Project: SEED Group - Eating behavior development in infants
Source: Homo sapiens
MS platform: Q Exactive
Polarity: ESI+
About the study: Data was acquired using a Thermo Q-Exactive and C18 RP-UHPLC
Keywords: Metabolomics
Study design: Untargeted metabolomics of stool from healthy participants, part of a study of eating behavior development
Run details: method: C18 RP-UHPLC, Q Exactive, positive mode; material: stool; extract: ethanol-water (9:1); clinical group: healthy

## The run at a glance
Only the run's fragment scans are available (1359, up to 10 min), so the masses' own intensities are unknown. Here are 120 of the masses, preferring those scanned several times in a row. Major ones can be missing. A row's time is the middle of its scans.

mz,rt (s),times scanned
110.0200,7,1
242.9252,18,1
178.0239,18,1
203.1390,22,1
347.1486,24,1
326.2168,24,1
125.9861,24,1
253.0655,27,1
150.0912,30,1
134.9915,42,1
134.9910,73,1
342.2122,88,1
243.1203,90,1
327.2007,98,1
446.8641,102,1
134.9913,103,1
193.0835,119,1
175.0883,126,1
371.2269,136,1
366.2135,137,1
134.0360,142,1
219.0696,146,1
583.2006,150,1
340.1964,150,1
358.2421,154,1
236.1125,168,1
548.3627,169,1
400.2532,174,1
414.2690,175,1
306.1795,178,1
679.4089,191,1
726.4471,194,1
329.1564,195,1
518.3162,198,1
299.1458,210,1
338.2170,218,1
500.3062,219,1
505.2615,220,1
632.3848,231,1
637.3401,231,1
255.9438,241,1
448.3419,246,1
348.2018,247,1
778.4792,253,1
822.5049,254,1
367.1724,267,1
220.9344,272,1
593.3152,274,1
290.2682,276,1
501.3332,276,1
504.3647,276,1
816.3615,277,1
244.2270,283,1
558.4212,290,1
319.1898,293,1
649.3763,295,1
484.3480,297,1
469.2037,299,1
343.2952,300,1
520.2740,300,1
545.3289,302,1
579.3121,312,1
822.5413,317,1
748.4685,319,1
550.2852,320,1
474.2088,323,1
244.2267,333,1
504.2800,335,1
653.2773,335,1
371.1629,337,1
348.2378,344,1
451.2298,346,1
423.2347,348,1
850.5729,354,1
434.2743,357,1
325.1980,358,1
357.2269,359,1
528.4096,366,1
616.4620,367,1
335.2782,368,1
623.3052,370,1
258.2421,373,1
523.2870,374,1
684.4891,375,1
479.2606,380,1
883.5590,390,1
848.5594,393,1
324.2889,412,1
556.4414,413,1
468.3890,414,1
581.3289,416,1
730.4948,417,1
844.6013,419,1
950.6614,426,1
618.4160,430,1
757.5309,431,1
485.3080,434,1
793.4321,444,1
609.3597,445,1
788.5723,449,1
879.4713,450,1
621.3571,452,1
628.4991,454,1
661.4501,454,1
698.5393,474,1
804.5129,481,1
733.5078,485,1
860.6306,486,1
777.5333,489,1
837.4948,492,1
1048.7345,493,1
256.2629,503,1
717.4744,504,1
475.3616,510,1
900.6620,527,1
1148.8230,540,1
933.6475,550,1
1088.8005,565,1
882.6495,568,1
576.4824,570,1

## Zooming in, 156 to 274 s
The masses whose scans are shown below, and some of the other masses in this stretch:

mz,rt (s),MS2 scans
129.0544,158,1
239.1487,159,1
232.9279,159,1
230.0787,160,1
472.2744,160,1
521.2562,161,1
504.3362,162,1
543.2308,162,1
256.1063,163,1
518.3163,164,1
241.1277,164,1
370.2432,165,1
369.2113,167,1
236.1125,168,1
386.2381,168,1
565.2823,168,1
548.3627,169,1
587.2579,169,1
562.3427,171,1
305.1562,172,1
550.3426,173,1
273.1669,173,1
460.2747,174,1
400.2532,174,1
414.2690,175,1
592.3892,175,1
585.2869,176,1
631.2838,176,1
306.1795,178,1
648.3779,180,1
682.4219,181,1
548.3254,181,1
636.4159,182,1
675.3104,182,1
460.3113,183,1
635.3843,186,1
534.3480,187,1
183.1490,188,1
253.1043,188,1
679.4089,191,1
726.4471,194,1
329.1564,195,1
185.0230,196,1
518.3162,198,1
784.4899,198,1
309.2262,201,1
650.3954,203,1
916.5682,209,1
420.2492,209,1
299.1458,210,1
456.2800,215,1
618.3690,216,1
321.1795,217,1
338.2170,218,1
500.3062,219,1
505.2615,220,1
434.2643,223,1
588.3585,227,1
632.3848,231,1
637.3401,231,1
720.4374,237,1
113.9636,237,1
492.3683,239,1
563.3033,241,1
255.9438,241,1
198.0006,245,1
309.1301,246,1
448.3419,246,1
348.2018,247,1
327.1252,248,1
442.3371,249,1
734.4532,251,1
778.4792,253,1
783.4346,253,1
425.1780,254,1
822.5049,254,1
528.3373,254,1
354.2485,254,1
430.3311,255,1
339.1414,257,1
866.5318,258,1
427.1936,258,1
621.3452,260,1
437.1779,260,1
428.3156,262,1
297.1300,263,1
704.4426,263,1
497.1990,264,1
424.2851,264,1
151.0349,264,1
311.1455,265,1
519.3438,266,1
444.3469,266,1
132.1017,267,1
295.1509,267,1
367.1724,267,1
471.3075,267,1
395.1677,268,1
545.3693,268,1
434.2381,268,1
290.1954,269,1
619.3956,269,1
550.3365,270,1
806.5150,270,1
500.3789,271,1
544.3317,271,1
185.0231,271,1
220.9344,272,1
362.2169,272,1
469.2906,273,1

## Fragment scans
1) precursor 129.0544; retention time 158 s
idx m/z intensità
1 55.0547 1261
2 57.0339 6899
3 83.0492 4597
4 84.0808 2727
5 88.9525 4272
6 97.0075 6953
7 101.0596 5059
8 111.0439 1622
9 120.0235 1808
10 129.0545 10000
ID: Precursor loses H2O to 111.0439, CO to 101.0596, CH2O2 to 83.0492, C2H2O3 to 55.0547. By mass alone: 57.0339 C3H5O+, 55.0547 C4H7+. No formula scored well. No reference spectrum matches.

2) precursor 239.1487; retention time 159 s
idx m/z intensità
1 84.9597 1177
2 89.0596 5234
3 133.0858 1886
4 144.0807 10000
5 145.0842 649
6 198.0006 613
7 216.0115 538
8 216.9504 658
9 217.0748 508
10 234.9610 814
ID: Composition C10H23O6+; not identified further. Much of the strong signal is not assigned to this ion.

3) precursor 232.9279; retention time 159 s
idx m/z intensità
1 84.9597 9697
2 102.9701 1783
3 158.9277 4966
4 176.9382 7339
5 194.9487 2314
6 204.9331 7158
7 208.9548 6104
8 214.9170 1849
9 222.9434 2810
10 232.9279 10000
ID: Likely inorganic or metal-containing ion. Confidence 0.80.

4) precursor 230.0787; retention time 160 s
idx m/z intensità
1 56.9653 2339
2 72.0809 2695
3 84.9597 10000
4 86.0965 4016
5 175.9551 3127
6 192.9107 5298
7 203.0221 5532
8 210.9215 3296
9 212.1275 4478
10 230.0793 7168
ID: Ion formula probably C11H13NNaO3+. This scan alone may not settle the call. Much of the strong signal is not assigned to this ion.

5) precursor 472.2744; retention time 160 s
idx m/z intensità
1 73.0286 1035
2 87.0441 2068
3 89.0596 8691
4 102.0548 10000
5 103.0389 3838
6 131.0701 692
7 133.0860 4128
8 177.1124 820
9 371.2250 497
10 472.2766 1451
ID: Ion formula probably C20H42NO11+. Confidence 0.51.
Peak assignments: 472.2766 = C20H42NO11+ precursor | 371.2250 = C16H35O9+ | 177.1124 = C8H17O4+ | 131.0701 = C6H11O3+ | 103.0389 = C4H7O3+ | 102.0548 = C4H8NO2+ | 89.0596 = C4H9O2+ | 87.0441 = C4H7O2+ | 73.0286 = C3H5O2+

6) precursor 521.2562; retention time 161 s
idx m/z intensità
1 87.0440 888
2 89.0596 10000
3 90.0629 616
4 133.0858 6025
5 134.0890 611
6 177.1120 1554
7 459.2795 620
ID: Ion C22H42NaO12+, likely [M+Na]+ of C22H42O12; structure open. Another ion of the same compound would help confirm this. Confidence 0.88.
Peak assignments: 177.1120 = C8H17O4+ | 89.0596 = C4H9O2+ | 87.0440 = C4H7O2+

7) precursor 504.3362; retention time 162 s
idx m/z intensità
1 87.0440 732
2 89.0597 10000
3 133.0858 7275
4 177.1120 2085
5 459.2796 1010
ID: Tentatively CCOCCOCCOCCOCCOCCOCCOCCOCCOCCOCCO (C22H46O11, [M+NH4]+). Confidence 0.64.
Peak assignments: 459.2796 = C20H43O11+ loss of C2H7N | 177.1120 = C8H17O4+ | 89.0597 = C4H9O2+ | 87.0440 = C4H7O2+
Possible structures for C22H46O11 [M+NH4]+ (probability): CCOCCOCCOCCOCCOCCOCCOCCOCCOCCOCCO, p=0.64 | OCCOCCOCCOCCOCCCCOCCOCCOCCOCCOCCO, p=0.03 | other, p=0.33

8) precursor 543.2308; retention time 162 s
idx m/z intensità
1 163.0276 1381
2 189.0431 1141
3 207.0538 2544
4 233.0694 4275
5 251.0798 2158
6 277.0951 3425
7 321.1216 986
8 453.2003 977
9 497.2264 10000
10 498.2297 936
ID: Ion formula probably C26H36N2NaO9+. Another ion of the same compound would help confirm this. Confidence 0.73.
Peak assignments: 497.2264 = C25H34N2NaO7+ loss of CH2O2 | 321.1216 = C17H18N2NaO3+ | 277.0951 = C15H14N2NaO2+ | 207.0538 = C11H8N2NaO+ | 189.0431 = C11H6N2Na+

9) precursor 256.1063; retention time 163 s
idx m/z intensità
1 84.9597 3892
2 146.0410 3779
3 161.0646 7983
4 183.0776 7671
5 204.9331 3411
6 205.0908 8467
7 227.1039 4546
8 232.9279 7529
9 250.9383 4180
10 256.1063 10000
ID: No formula scored well. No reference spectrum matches.

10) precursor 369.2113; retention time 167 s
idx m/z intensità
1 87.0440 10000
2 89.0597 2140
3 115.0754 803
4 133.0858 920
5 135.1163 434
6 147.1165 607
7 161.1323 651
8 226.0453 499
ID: Ion C16H33O9+, likely [M+H]+ of C16H32O9; structure open. Confidence 0.94.
Peak assignments: 161.1323 = C12H17+ | 147.1165 = C11H15+ | 135.1163 = C10H15+ | 115.0754 = C6H11O2+ | 89.0597 = C4H9O2+ | 87.0440 = C4H7O2+
Possible structures for C16H32O9 [M+H]+ (probability): CC(=O)OCCOCCOCCOCCOCCOCCOCCO (in silico), p=0.13 | OCCOCCOCCOC=COCCOCCOCCOCCO (in silico), p=0.03 | other, p=0.84

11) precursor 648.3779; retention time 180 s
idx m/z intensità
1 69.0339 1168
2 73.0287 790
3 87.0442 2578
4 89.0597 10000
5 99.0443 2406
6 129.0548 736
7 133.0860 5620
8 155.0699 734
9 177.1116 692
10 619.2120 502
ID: Ion C28H58NO15+, likely [M+NH4]+ of C28H54O15; structure open. Confidence 0.84.
Peak assignments: 177.1116 = C8H17O4+ | 155.0699 = C8H11O3+ | 129.0548 = C6H9O3+ | 99.0443 = C5H7O2+ | 89.0597 = C4H9O2+ | 87.0442 = C4H7O2+ | 73.0287 = C3H5O2+ | 69.0339 = C4H5O+
Possible structures for C28H54O15 [M+NH4]+ (probability): O=C(O)CCCCC(=O)OCCOCCOCCOCCOCCOCCOCCOCCOCCOCCOCCO, p=0.20 | OCCOCCOCCOCCOCCOCCOC1COC2C(OCCOCCOCCOCCOCCO)COC12 (in silico), p=0.05 | other, p=0.75

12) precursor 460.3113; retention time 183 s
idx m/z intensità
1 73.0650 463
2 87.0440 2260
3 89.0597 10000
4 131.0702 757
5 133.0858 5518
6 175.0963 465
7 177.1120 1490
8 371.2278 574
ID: Ion C20H46NO10+, likely [M+NH4]+ of C20H42O10; structure open. Confidence 0.96.
Peak assignments: 371.2278 = C16H35O9+ loss of C4H11NO | 177.1120 = C8H17O4+ | 175.0963 = C8H15O4+ | 131.0702 = C6H11O3+ | 89.0597 = C4H9O2+ | 87.0440 = C4H7O2+ | 73.0650 = C4H9O+
Possible structures for C20H42O10 [M+NH4]+ (probability): OCCOCCOCCOCCOCCCCOCCOCCOCCOCCO, p=0.48 | PEG-10EO, CCOCCOCCOCCOCCOCCOCCOCCOCCOCCO, p=0.08 | other, p=0.44

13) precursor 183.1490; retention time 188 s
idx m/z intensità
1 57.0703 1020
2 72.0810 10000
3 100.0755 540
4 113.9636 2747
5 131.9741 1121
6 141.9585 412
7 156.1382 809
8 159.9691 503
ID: Ion C10H19N2O+, likely [M+H]+ of C10H18N2O; structure open. Confidence 0.97.
Peak assignments: 156.1382 = C9H18NO+ loss of HCN | 100.0755 = C5H10NO+ loss of C5H9N | 72.0810 = C4H10N+ | 57.0703 = C4H9+

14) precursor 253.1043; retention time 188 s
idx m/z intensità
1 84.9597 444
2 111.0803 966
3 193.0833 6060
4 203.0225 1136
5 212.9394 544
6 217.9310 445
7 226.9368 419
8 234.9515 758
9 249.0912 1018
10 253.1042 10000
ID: Ion C11H18NaO5+, likely [M+Na]+ of C11H18O5; structure open. Confidence 0.95.
Peak assignments: 253.1042 = C11H18NaO5+ precursor | 193.0833 = C9H14NaO3+ loss of C2H4O2 | 111.0803 = C7H11O+

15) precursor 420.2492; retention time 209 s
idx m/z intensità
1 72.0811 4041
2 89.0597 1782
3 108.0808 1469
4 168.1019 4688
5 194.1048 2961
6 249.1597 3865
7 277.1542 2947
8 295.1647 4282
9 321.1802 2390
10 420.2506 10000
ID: Composition C22H34N3O5+; not identified further. Confidence 0.98.
Peak assignments: 420.2506 = C22H34N3O5+ precursor | 321.1802 = C17H25N2O4+ loss of C5H9NO | 295.1647 = C15H23N2O4+ | 277.1542 = C15H21N2O3+ | 249.1597 = C14H21N2O2+ | 194.1048 = C10H14N2O2+• | 168.1019 = C9H14NO2+ | 108.0808 = C7H10N+ | 72.0811 = C4H10N+

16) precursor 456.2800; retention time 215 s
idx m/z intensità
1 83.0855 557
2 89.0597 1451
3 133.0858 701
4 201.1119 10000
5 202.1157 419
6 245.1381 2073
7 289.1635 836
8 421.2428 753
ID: Ion C20H42NO10+, likely [M+NH4]+ of C20H38O10; structure open. Confidence 0.99.
Peak assignments: 421.2428 = C20H37O9+ loss of H2O + NH3 | 245.1381 = C12H21O5+ | 201.1119 = C10H17O4+ | 89.0597 = C4H9O2+ | 83.0855 = C6H11+
Possible structures for C20H38O10 [M+NH4]+ (probability): O=C(O)CCCCCCC(=O)OCCOCCOCCOCCOCCOCCO (in silico), p=0.18 | other, p=0.82

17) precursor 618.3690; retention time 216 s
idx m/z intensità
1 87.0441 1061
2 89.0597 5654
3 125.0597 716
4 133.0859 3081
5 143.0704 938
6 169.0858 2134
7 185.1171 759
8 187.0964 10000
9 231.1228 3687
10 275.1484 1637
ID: Ion C27H56NO14+, likely [M+NH4]+ of C27H52O14; structure open. Confidence 0.95.
Peak assignments: 275.1484 = C13H23O6+ | 231.1228 = C11H19O5+ | 187.0964 = C9H15O4+ | 185.1171 = C10H17O3+ | 169.0858 = C9H13O3+ | 143.0704 = C7H11O3+ | 125.0597 = C7H9O2+ | 89.0597 = C4H9O2+ | 87.0441 = C4H7O2+
Possible structures for C27H52O14 [M+NH4]+ (probability): O=C(O)CCCCCC(=O)OCCOCCOCCOCCOCCOCCOCCOCCOCCOCCO (in silico), p=0.16 | other, p=0.84

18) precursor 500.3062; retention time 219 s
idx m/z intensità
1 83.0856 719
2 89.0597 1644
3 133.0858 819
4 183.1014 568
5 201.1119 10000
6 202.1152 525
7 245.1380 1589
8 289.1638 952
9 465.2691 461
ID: Ion C22H46NO11+, likely [M+NH4]+ of C22H42O11; structure open. Confidence 0.97.
Peak assignments: 465.2691 = C22H41O10+ loss of H2O + NH3 | 245.1380 = C12H21O5+ | 201.1119 = C10H17O4+ | 183.1014 = C10H15O3+ | 89.0597 = C4H9O2+ | 83.0856 = C6H11+

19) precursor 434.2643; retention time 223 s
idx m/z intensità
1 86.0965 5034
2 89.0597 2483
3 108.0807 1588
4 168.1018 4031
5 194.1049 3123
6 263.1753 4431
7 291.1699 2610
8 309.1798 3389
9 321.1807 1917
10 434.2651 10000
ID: Composition C23H36N3O5+; not identified further. Confidence 0.98.
Peak assignments: 434.2651 = C23H36N3O5+ precursor | 321.1807 = C17H25N2O4+ | 309.1798 = C16H25N2O4+ | 291.1699 = C16H23N2O3+ | 263.1753 = C15H23N2O2+ | 194.1049 = C10H14N2O2+• | 168.1018 = C9H14NO2+ | 108.0807 = C7H10N+ | 86.0965 = C5H12N+

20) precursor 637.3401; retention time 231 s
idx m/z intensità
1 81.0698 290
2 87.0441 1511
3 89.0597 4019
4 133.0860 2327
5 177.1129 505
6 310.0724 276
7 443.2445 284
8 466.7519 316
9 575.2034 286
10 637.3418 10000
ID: Ion C28H54NaO14+, likely [M+Na]+ of C28H54O14; structure open. Another ion of the same compound would help confirm this. Confidence 0.92.
Peak assignments: 637.3418 = C28H54NaO14+ precursor | 177.1129 = C8H17O4+ | 89.0597 = C4H9O2+ | 87.0441 = C4H7O2+ | 81.0698 = C6H9+

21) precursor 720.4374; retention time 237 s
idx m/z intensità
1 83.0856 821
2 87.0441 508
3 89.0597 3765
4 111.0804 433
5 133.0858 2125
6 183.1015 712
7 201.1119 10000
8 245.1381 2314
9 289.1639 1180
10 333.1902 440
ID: Ion C32H66NO16+, likely [M+NH4]+ of C32H62O16; structure open. Confidence 0.90.
Peak assignments: 333.1902 = C16H29O7+ | 289.1639 = C14H25O6+ | 245.1381 = C12H21O5+ | 201.1119 = C10H17O4+ | 183.1015 = C10H15O3+ | 111.0804 = C7H11O+ | 89.0597 = C4H9O2+ | 87.0441 = C4H7O2+ | 83.0856 = C6H11+
Possible structures for C32H62O16 [M+NH4]+ (probability): O=C(CCCCCCC(=O)OCCOCCOCCOCCOCCOCCO)OCCOCCOCCOCCOCCOCCO (in silico), p=0.08 | O=C(O)CCCCCCC(=O)OCCOCCOCCOCCOCCOCCOCCOCCOCCOCCOCCOCCO (in silico), p=0.08 | other, p=0.84

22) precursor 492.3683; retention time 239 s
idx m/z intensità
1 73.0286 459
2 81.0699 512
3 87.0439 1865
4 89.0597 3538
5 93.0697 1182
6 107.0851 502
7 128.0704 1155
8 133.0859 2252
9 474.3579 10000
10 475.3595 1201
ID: Ion formula probably C29H50NO5+. This scan alone may not settle the call. Confidence 0.76.
Peak assignments: 474.3579 = C29H48NO4+ loss of H2O | 128.0704 = C6H10NO2+ | 107.0851 = C8H11+ | 93.0697 = C7H9+ | 87.0439 = C4H7O2+ | 81.0699 = C6H9+ | 73.0286 = C3H5O2+

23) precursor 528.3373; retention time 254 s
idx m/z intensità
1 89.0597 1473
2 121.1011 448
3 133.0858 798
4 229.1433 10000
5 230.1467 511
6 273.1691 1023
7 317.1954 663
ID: Ion C24H50NO11+, likely [M+NH4]+ of C24H46O11; structure open. Confidence 0.95.
Peak assignments: 273.1691 = C14H25O5+ | 229.1433 = C12H21O4+ | 121.1011 = C9H13+ | 89.0597 = C4H9O2+

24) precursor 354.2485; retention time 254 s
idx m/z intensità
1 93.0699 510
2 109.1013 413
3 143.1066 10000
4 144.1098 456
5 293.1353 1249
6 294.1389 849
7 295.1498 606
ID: Ion C16H36NO7+, likely [M+NH4]+ of C16H32O7; structure open. Confidence 0.98.
Peak assignments: 143.1066 = C8H15O2+ | 109.1013 = C8H13+ | 93.0699 = C7H9+
Possible structures for C16H32O7 [M+NH4]+ (probability): CCCCCC(=O)OCCOCCOCCOCCOCCO, p=0.10 | other, p=0.90

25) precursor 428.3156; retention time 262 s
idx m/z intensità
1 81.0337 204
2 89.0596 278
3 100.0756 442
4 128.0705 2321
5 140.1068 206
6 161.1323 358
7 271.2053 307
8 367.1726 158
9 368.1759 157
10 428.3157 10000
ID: Composition C27H42NO3+; not identified further. Confidence 1.00.
Peak assignments: 428.3157 = C27H42NO3+ precursor | 271.2053 = C19H27O+ | 161.1323 = C12H17+ | 140.1068 = C8H14NO+ | 128.0705 = C6H10NO2+ | 100.0756 = C5H10NO+ | 81.0337 = C5H5O+

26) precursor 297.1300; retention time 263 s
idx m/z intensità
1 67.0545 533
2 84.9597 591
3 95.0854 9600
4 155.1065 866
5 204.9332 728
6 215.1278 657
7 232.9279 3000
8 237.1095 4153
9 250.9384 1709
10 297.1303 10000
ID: Ion C13H22NaO6+, likely [M+Na]+ of C13H22O6; structure open. Confidence 0.99.
Peak assignments: 297.1303 = C13H22NaO6+ precursor | 237.1095 = C11H18NaO4+ loss of C2H4O2 | 215.1278 = C11H19O4+ loss of C2H3NaO2 | 155.1065 = C9H15O2+ | 95.0854 = C7H11+ | 67.0545 = C5H7+
Possible structures for C13H22O6 [M+Na]+ (probability): 2,2-bis(acetyloxymethyl)pentyl acetate, CCCC(COC(C)=O)(COC(C)=O)COC(C)=O, p=0.14 | 4,7-diacetyloxyheptyl acetate, CC(=O)OCCCC(CCCOC(C)=O)OC(C)=O, p=0.06 | (3,5-diacetyloxy-2,4-dimethylpentyl) acetate, CC(=O)OCC(C)C(OC(C)=O)C(C)COC(C)=O, p=0.06 | CCCCC(OC(C)=O)C(COC(C)=O)OC(C)=O (in silico), p=0.06 | other, p=0.68

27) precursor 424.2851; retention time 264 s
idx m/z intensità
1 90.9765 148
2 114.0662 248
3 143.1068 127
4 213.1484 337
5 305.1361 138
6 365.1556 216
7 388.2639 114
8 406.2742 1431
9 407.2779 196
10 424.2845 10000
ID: Ion C27H38NO3+, likely [M+H]+ of C27H37NO3; structure open. Confidence 0.80.
Peak assignments: 424.2845 = C27H38NO3+ precursor | 406.2742 = C27H36NO2+ loss of H2O | 388.2639 = C27H34NO+ loss of 2 H2O | 213.1484 = C12H21O3+ | 143.1068 = C8H15O2+

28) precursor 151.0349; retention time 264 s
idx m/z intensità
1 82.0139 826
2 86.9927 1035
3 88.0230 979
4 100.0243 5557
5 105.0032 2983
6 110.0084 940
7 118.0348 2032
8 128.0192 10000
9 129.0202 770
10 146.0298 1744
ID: Probably not a sample metabolite as such: magnesium adduct ion, MgC5H7N2O2+. This scan alone may not settle the call. Confidence 0.75.

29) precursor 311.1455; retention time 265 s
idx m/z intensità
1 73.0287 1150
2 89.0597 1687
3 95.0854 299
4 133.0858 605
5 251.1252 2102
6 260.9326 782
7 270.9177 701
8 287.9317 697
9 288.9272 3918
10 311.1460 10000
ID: Ion formula probably C14H24NaO6+. This scan alone may not settle the call.

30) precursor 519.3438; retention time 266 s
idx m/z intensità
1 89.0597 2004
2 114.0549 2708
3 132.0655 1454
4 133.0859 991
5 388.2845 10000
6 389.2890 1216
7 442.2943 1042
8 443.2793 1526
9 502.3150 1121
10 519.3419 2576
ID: Ion formula probably C29H47N2O6+. This scan alone may not settle the call. Confidence 0.77.
Peak assignments: 519.3419 = C29H47N2O6+ precursor | 502.3150 = C29H44NO6+ loss of NH3 | 443.2793 = C27H39O5+ loss of C2H8N2O | 442.2943 = C27H40NO4+ loss of C2H7NO2 | 388.2845 = C24H38NO3+ | 132.0655 = C5H10NO3+ | 114.0549 = C5H8NO2+

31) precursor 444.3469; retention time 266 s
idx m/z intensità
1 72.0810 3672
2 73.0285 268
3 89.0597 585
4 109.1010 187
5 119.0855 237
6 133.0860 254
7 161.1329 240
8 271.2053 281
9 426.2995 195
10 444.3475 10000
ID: Composition C28H46NO3+; not identified further. Confidence 0.98.
Peak assignments: 444.3475 = C28H46NO3+ precursor | 271.2053 = C19H27O+ | 161.1329 = C12H17+ | 119.0855 = C9H11+ | 109.1010 = C8H13+ | 73.0285 = C3H5O2+ | 72.0810 = C4H10N+

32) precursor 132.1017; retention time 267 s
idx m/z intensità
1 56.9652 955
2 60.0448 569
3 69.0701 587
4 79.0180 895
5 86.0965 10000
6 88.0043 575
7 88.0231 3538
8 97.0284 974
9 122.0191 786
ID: [M+H]+ of C6H13NO2; a weak lead is Leucine, CC(C)CC(N)C(=O)O or something close to it. Confidence 0.50. Class: Carboxylic acids and derivatives.
Peak assignments: 86.0965 = C5H12N+ loss of CH2O2 | 69.0701 = C5H9+ loss of CH5NO2 | 60.0448 = C2H6NO+ loss of C4H8O

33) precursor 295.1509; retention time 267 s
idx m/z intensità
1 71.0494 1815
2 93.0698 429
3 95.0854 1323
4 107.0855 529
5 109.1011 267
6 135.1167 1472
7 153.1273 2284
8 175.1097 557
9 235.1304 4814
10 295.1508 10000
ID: Ion C14H24NaO5+, likely [M+Na]+ of C14H24O5; structure open. This scan alone may not settle the call. Confidence 0.85.
Peak assignments: 295.1508 = C14H24NaO5+ precursor | 235.1304 = C12H20NaO3+ loss of C2H4O2 | 175.1097 = C10H16NaO+ | 153.1273 = C10H17O+ | 135.1167 = C10H15+ | 109.1011 = C8H13+ | 107.0855 = C8H11+ | 95.0854 = C7H11+ | 93.0698 = C7H9+ | 71.0494 = C4H7O+

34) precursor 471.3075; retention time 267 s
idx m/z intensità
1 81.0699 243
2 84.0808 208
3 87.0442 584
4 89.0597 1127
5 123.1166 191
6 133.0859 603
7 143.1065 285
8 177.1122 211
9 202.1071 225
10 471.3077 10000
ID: By mass alone: 123.1166 C9H15+, 89.0597 C4H9O2+, 87.0442 C4H7O2+, 84.0808 C5H10N+, 81.0699 C6H9+. Often a marker: 89.0597 (polyethylene glycol unit), 84.0808 (lysine or pipecolate immonium); isomers are possible. Ranked ion formulas (unconfirmed): C24H43N2O7+ 0.08. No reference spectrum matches.

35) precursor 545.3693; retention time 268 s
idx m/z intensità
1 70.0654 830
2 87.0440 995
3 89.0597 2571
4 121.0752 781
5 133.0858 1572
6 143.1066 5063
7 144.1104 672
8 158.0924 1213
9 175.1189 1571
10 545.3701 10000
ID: Ion C30H49N4O5+, likely [M+H]+ of C30H48N4O5; structure open. This scan alone may not settle the call. Confidence 0.91.
Peak assignments: 545.3701 = C30H49N4O5+ precursor | 175.1189 = C6H15N4O2+ | 158.0924 = C6H12N3O2+ | 143.1066 = C8H15O2+ | 121.0752 = C7H9N2+ | 87.0440 = C4H7O2+ | 70.0654 = C4H8N+
Possible structures for C30H48N4O5 [M+H]+ (probability): CC(CCC(=O)NC(CCCNC(=N)N)C(=O)O)C1CCC2C3CCC4CC(=O)CCC4(C)C3CC(=O)C12C (in silico), p=0.10 | other, p=0.90

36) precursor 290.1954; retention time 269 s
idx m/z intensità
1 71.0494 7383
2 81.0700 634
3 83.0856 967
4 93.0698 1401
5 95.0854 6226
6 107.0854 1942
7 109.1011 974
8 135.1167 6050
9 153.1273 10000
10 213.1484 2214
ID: Appears at about the same time as scan 33, and together they fit one molecule, C14H24O5, as [M+Na]+ there and [M+NH4]+ here. The ion is then C14H28NO5+.
Peak assignments: 213.1484 = C12H21O3+ loss of C2H7NO2 | 153.1273 = C10H17O+ | 135.1167 = C10H15+ | 109.1011 = C8H13+ | 107.0854 = C8H11+ | 95.0854 = C7H11+ | 93.0698 = C7H9+ | 83.0856 = C6H11+ | 81.0700 = C6H9+ | 71.0494 = C4H7O+

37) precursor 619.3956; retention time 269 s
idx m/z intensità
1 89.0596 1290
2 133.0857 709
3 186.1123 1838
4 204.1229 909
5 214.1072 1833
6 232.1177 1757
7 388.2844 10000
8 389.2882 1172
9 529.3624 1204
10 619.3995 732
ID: By mass alone: 89.0596 C4H9O2+. Ranked ion formulas (unconfirmed): C34H55N2O8+ 0.08. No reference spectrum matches.

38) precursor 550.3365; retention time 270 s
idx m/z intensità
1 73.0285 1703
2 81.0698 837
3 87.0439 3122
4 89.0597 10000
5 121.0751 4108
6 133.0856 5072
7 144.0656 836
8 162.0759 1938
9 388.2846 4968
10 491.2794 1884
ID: Ion formula probably C30H48NO8+. This scan alone may not settle the call. Confidence 0.79.
Peak assignments: 388.2846 = C24H38NO3+ | 162.0759 = C6H12NO4+ | 144.0656 = C6H10NO3+ | 87.0439 = C4H7O2+ | 81.0698 = C6H9+ | 73.0285 = C3H5O2+

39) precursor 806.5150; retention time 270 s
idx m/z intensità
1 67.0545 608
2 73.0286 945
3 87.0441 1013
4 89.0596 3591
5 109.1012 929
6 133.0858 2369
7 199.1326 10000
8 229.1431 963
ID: By mass alone: 109.1012 C8H13+, 89.0596 C4H9O2+, 87.0441 C4H7O2+, 73.0286 C3H5O2+, 67.0545 C5H7+. Often a marker: 89.0596 (polyethylene glycol unit); isomers are possible. No formula scored well. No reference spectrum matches.

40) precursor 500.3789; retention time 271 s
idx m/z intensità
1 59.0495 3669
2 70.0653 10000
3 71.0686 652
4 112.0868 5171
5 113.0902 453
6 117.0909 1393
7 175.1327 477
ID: Composition C24H54NO9+; not identified further. This scan alone may not settle the call. Confidence 0.97.
Peak assignments: 175.1327 = C9H19O3+ | 117.0909 = C6H13O2+ | 59.0495 = C3H7O+

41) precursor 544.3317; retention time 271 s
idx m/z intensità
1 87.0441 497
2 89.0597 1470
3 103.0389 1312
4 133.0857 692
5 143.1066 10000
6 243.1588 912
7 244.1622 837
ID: Likely CCCCCC(=O)OCCOCCOCCOCCOCCOCCOCCOCCOCC(=O)O (C24H46O12, [M+NH4]+). Confidence 0.74.
Peak assignments: 243.1588 = C13H23O4+ | 143.1066 = C8H15O2+ from *CCOC(=O)CCCCC | 103.0389 = C4H7O3+ from *CCOCC(=O)O | 89.0597 = C4H9O2+ | 87.0441 = C4H7O2+
Possible structures for C24H46O12 [M+NH4]+ (probability): CCCCCC(=O)OCCOCCOCCOCCOCCOCCOCCOCCOCC(=O)O, p=0.74 | other, p=0.26

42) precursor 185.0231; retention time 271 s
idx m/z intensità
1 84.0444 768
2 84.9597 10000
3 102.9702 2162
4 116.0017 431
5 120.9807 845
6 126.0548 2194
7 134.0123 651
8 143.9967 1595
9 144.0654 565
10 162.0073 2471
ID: Probably not a sample metabolite as such: calcium adduct ion, CaC5H9N2O3+. Confidence 0.68.

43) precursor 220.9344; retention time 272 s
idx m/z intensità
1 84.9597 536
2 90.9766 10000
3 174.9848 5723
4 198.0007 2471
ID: Likely inorganic or metal-containing ion. Confidence 0.80.

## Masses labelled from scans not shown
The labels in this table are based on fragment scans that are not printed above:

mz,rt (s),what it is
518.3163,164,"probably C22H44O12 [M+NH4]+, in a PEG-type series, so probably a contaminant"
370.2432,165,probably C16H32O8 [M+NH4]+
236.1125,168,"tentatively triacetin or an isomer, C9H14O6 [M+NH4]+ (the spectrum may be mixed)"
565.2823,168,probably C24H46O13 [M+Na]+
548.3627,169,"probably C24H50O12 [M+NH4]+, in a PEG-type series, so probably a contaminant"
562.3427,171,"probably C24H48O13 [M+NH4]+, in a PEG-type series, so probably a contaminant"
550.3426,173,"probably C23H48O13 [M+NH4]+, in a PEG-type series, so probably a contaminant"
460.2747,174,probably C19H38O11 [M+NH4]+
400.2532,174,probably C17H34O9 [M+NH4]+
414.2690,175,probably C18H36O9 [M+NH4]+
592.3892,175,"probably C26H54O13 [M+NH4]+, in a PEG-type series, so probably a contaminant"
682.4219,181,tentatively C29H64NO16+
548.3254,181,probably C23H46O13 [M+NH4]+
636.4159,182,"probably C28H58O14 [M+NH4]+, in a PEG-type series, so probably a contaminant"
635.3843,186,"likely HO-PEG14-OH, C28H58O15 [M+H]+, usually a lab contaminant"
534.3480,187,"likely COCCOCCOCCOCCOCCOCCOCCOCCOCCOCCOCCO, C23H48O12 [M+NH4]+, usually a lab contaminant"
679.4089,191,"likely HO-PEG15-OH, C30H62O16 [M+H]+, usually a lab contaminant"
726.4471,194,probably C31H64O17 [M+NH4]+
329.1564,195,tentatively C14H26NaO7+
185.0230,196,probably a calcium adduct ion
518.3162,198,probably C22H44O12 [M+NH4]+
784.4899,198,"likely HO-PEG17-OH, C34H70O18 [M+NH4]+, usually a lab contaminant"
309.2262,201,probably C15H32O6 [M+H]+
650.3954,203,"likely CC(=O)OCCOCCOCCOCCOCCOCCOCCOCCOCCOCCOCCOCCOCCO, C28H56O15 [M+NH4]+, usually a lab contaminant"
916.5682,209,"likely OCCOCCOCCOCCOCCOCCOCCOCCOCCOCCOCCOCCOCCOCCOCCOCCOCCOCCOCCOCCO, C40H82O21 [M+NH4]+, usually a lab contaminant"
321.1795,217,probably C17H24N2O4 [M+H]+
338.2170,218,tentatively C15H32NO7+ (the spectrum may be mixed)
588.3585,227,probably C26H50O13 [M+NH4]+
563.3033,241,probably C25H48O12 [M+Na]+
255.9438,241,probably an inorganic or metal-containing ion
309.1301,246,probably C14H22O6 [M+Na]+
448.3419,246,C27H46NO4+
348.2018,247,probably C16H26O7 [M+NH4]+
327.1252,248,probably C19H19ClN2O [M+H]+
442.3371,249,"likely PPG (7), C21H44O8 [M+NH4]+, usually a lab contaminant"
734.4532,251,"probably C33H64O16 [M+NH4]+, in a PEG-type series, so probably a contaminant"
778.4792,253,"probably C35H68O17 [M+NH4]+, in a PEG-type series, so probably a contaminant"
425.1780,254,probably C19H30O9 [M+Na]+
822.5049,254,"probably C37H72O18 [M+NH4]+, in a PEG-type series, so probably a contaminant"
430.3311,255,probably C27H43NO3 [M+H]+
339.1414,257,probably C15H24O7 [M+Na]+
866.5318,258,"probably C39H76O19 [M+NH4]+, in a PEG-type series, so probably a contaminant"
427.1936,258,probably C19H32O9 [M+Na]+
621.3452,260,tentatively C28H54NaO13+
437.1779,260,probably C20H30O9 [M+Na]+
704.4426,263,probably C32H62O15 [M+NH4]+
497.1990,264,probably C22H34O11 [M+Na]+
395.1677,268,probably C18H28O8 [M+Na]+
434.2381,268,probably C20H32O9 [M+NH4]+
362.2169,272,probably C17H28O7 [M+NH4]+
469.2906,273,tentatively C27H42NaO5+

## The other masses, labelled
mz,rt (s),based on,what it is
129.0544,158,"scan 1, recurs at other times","unknown (perhaps background, or a peak's tail)"
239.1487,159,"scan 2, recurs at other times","probably C10H23O6+ (the spectrum may be mixed) (perhaps background, or a peak's tail)"
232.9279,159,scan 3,probably an inorganic or metal-containing ion
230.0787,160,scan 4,tentatively C11H13NNaO3+ (the spectrum may be mixed)
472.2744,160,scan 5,tentatively C20H42NO11+
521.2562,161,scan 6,probably C22H42O12 [M+Na]+
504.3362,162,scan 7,"tentatively CCOCCOCCOCCOCCOCCOCCOCCOCCOCCOCCO, C22H46O11 [M+NH4]+, usually a lab contaminant"
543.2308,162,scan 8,tentatively C26H36N2NaO9+
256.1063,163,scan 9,unknown
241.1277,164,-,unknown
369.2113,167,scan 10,probably C16H32O9 [M+H]+
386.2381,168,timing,probably [M+NH4]+ of the molecule that gives 369.2113 (C16H32O9)
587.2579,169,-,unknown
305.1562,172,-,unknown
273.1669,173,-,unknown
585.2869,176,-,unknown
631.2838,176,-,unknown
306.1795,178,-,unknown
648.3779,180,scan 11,probably C28H54O15 [M+NH4]+
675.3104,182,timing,probably [M+2Na-H]+ of the molecule that gives 648.3779 (C28H54O15)
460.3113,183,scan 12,probably C20H42O10 [M+NH4]+
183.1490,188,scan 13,probably C10H18N2O [M+H]+
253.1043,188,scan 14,probably C11H18O5 [M+Na]+
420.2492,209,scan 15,C22H34N3O5+
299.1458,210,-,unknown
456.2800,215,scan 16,probably C20H38O10 [M+NH4]+
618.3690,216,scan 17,probably C27H52O14 [M+NH4]+
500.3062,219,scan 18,probably C22H42O11 [M+NH4]+
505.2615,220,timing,probably [M+Na]+ of the molecule that gives 500.3062 (C22H42O11)
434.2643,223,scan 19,C23H36N3O5+
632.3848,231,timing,probably [M+NH4]+ of the molecule that gives 637.3401 (C28H54O14)
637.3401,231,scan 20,probably C28H54O14 [M+Na]+
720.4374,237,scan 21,probably C32H62O16 [M+NH4]+
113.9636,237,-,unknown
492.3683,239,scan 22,tentatively C29H50NO5+
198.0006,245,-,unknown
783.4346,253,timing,"probably [M+Na]+ of the molecule that gives 778.4792 (C35H68O17), in a PEG-type series, so probably a contaminant"
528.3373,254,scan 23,probably C24H46O11 [M+NH4]+
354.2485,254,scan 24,probably C16H32O7 [M+NH4]+
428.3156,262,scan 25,C27H42NO3+
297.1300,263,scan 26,probably C13H22O6 [M+Na]+
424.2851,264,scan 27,probably C27H37NO3 [M+H]+
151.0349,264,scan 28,probably a magnesium adduct ion
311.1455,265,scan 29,tentatively C14H24NaO6+
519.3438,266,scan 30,tentatively C29H47N2O6+
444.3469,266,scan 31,C28H46NO3+
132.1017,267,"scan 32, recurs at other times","tentatively Leucine or an isomer, C6H13NO2 [M+H]+ (perhaps background, or a peak's tail)"
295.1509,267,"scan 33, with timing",probably [M+Na]+ of the molecule that gives 290.1954 (C14H24O5)
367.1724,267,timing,probably [M+Na]+ of the molecule that gives 362.2169 (C17H28O7)
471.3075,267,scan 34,unknown
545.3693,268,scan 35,probably C30H48N4O5 [M+H]+
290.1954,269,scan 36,probably C14H24O5 [M+NH4]+
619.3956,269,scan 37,unknown
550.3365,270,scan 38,tentatively C30H48NO8+
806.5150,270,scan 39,unknown
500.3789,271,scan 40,probably C24H54NO9+
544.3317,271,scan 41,"likely CCCCCC(=O)OCCOCCOCCOCCOCCOCCOCCOCCOCC(=O)O, C24H46O12 [M+NH4]+, usually a lab contaminant"
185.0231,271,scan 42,probably a calcium adduct ion
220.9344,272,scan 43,probably an inorganic or metal-containing ion

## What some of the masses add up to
- At 167 s, 2 masses probably come from one molecule, C16H32O9: 369.2113 [M+H]+ and 386.2381 [M+NH4]+.
- At 180 s, 2 masses probably come from one molecule, C28H54O15: 648.3779 [M+NH4]+ and 675.3104 [M+2Na-H]+.
- At 219 s, 2 masses probably come from one molecule, C22H42O11: 500.3062 [M+NH4]+ and 505.2615 [M+Na]+.
- At 231 s, 2 masses probably come from one molecule, C28H54O14: 637.3401 [M+Na]+ and 632.3848 [M+NH4]+.
- At 253 s, 2 masses probably come from one molecule, C35H68O17, in a PEG-type series, so probably a contaminant: 778.4792 [M+NH4]+ and 783.4346 [M+Na]+.
- At 269 s, 2 masses probably come from one molecule, C14H24O5: 290.1954 [M+NH4]+ and 295.1509 [M+Na]+.
- At 272 s, 2 masses probably come from one molecule, C17H28O7: 362.2169 [M+NH4]+ and 367.1724 [M+Na]+.